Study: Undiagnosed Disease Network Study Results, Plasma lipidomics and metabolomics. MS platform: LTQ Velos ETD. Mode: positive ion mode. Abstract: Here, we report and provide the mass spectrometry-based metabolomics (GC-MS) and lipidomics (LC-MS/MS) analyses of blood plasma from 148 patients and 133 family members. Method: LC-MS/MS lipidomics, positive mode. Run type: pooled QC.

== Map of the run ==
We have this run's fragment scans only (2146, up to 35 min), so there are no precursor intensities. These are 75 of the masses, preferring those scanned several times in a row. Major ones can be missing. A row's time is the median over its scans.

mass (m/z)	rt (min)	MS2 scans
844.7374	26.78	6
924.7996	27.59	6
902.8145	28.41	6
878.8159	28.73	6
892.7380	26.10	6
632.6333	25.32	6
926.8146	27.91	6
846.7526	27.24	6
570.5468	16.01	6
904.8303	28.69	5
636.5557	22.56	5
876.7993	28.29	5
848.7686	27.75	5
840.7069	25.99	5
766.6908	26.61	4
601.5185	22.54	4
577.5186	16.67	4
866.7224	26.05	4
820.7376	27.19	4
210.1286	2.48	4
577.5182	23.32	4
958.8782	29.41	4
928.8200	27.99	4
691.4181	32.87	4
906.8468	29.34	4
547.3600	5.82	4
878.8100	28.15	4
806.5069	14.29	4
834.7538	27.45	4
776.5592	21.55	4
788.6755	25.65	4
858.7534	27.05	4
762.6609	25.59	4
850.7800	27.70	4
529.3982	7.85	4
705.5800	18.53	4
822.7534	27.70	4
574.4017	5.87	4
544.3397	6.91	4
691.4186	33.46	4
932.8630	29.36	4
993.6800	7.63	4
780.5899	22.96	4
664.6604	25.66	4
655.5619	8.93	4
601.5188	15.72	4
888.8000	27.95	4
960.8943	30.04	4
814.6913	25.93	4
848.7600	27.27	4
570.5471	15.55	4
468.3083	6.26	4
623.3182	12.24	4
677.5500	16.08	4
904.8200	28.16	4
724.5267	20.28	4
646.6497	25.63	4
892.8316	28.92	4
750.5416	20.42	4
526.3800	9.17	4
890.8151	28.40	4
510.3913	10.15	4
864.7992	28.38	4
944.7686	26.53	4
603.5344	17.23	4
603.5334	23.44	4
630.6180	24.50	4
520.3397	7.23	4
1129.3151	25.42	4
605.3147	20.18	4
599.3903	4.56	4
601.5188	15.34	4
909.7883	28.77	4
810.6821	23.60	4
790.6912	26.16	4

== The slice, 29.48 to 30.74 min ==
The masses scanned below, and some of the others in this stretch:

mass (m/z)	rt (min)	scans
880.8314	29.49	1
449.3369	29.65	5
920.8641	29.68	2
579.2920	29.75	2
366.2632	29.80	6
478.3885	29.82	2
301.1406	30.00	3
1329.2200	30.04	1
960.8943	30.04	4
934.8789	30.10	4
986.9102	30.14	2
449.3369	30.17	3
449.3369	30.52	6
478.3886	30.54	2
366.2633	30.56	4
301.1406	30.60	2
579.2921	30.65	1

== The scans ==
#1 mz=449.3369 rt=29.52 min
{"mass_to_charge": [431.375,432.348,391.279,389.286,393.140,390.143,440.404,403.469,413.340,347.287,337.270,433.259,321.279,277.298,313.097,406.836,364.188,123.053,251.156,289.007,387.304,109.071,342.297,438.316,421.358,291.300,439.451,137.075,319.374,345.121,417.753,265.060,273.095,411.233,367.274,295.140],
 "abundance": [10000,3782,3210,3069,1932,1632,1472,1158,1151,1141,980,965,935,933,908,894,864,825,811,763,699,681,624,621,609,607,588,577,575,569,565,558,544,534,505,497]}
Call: Composition C26H45N2O4+; not identified further. A better scan would help confirm this. Much of the strong signal is not assigned to this ion.

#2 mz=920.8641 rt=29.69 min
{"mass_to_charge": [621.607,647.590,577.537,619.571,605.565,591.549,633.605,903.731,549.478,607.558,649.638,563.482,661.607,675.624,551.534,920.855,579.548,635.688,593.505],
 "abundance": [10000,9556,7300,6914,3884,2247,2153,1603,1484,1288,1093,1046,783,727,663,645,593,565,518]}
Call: Composition C58H114NO6+; not identified further.

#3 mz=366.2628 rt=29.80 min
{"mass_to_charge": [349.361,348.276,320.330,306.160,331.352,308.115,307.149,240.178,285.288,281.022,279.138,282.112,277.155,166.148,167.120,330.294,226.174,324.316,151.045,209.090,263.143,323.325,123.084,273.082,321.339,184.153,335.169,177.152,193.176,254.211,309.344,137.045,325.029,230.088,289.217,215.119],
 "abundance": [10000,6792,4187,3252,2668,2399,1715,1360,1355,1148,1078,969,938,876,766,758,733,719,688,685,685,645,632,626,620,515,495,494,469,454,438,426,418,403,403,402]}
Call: Best ion formula, uncertain: C21H36NO4+. A better scan would help confirm this. Much of the strong signal is not assigned to this ion.

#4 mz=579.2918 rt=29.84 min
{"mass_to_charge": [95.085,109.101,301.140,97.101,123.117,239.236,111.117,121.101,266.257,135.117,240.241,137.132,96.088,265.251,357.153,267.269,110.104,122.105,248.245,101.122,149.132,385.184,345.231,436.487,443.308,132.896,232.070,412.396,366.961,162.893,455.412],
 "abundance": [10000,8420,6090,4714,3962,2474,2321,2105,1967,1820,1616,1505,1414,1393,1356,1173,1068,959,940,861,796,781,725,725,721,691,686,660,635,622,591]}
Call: Best ion formula, uncertain: C32H44NaO8+. This ion alone may not settle the call.
Annotated peaks:
  95.085: C7H11+
  97.101: C7H13+
  109.101: C8H13+
  111.117: C8H15+
  121.101: C9H13+
  123.117: C9H15+
  135.117: C10H15+
  137.132: C10H17+
  239.236: C16H31O+
  265.251: C16H34NaO+
  267.269: C18H35O+
  301.140: C16H22NaO4+

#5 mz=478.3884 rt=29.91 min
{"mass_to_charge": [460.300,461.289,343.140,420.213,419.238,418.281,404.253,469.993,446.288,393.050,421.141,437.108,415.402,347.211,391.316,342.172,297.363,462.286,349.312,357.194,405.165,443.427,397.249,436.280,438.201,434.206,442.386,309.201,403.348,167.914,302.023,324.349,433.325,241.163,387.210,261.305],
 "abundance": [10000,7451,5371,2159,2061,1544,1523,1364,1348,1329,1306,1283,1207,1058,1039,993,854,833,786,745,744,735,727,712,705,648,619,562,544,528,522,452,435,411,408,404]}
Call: Best ion formula, uncertain: C29H52NO4+. Much of the strong signal is not assigned to this ion.

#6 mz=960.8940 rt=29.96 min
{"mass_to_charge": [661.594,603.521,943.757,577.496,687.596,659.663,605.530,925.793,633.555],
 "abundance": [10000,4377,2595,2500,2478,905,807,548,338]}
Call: Composition C61H118NO6+; not identified further. A better scan would help confirm this.

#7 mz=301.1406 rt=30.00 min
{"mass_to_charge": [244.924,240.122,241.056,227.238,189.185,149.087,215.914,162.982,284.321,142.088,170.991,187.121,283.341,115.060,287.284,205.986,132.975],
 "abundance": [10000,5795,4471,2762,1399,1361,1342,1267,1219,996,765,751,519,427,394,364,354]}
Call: Best ion formula, uncertain: C16H22NaO4+. A better scan would help confirm this. Much of the strong signal is not assigned to this ion.

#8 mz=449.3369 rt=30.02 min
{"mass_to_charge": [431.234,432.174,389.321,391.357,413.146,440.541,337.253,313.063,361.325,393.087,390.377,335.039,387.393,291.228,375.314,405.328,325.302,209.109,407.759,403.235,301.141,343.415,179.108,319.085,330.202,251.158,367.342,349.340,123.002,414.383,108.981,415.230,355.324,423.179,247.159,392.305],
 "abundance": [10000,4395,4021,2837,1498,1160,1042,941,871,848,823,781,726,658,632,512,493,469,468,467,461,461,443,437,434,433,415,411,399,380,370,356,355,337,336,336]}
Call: Best ion formula, uncertain: C26H45N2O4+. A better scan would help confirm this. Much of the strong signal is not assigned to this ion.

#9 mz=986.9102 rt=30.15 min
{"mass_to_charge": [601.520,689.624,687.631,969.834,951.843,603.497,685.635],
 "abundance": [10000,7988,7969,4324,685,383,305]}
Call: Best ion formula, uncertain: C63H120NO6+.
Annotated peaks:
  601.520: C39H69O4+
  687.631: C45H83O4+

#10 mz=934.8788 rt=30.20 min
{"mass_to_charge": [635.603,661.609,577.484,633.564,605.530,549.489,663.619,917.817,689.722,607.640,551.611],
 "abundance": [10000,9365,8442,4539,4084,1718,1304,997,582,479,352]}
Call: Composition C59H116NO6+; not identified further.

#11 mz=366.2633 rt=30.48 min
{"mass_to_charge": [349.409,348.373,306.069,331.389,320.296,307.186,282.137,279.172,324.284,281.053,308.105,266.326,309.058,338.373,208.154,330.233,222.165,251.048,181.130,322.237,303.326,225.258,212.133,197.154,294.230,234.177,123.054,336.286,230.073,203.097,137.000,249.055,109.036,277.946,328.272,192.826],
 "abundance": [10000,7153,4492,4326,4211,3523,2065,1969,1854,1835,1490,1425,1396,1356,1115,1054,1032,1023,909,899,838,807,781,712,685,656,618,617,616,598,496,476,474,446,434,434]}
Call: Best ion formula, uncertain: C21H36NO4+. Much of the strong signal is not assigned to this ion.

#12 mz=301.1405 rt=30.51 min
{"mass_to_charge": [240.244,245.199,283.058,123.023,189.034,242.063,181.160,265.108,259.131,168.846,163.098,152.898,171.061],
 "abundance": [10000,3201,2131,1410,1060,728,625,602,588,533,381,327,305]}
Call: Best ion formula, uncertain: C16H22NaO4+. A better scan would help confirm this. Much of the strong signal is not assigned to this ion.

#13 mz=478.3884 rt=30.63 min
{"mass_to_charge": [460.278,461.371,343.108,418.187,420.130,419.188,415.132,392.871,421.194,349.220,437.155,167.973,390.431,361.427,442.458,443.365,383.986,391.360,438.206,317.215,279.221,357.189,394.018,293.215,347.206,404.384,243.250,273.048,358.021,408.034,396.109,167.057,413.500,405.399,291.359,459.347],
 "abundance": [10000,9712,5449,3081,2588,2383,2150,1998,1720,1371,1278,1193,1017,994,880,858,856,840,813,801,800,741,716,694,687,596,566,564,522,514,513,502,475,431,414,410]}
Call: Best ion formula, uncertain: C29H52NO4+. A better scan would help confirm this. Much of the strong signal is not assigned to this ion.

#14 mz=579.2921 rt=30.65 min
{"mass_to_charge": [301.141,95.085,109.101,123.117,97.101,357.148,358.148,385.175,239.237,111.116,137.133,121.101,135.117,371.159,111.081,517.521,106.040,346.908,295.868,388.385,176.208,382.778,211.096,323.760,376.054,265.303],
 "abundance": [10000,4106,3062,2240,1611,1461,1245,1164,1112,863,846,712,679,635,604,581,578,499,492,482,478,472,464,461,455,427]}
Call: Best ion formula, uncertain: C32H44NaO8+.
Annotated peaks:
  95.085: C7H11+
  97.101: C7H13+
  109.101: C8H13+
  111.081: C7H11O+
  111.116: C8H15+
  121.101: C9H13+
  123.117: C9H15+
  135.117: C10H15+
  137.133: C10H17+
  211.096: C11H15O4+
  239.237: C16H31O+
  301.141: C16H22NaO4+

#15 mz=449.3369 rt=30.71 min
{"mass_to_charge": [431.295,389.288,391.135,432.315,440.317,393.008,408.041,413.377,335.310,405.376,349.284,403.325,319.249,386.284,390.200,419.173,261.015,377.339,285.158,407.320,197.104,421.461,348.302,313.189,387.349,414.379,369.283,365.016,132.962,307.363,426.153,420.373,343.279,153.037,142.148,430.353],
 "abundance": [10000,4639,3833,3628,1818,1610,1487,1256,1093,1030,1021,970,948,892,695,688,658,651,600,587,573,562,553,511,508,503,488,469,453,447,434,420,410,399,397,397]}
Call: Best ion formula, uncertain: C26H45N2O4+. A better scan would help confirm this. Much of the strong signal is not assigned to this ion.

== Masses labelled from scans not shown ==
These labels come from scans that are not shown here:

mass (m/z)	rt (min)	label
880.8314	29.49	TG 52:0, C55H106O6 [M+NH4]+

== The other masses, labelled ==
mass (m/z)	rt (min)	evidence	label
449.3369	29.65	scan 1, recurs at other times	probably C26H45N2O4+ (the spectrum may be mixed) (perhaps background, or a peak's tail)
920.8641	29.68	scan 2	probably C58H114NO6+
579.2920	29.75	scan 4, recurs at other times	tentatively C32H44NaO8+ (perhaps background, or a peak's tail)
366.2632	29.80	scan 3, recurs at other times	tentatively C21H36NO4+ (the spectrum may be mixed) (perhaps background, or a peak's tail)
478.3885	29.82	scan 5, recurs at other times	tentatively C29H52NO4+ (the spectrum may be mixed) (perhaps background, or a peak's tail)
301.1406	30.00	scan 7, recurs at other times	tentatively C16H22NaO4+ (the spectrum may be mixed) (perhaps background, or a peak's tail)
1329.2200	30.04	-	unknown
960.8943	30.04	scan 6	probably C61H118NO6+
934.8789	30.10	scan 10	probably C59H116NO6+
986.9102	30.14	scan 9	tentatively C63H120NO6+
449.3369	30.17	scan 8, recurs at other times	tentatively C26H45N2O4+ (the spectrum may be mixed) (perhaps background, or a peak's tail)
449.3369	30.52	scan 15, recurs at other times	tentatively C26H45N2O4+ (the spectrum may be mixed) (perhaps background, or a peak's tail)
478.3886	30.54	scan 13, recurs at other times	tentatively C29H52NO4+ (the spectrum may be mixed) (perhaps background, or a peak's tail)
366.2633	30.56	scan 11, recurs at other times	tentatively C21H36NO4+ (the spectrum may be mixed) (perhaps background, or a peak's tail)
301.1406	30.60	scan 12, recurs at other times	tentatively C16H22NaO4+ (the spectrum may be mixed) (perhaps background, or a peak's tail)
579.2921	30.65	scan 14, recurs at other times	tentatively C32H44NaO8+ (perhaps background, or a peak's tail)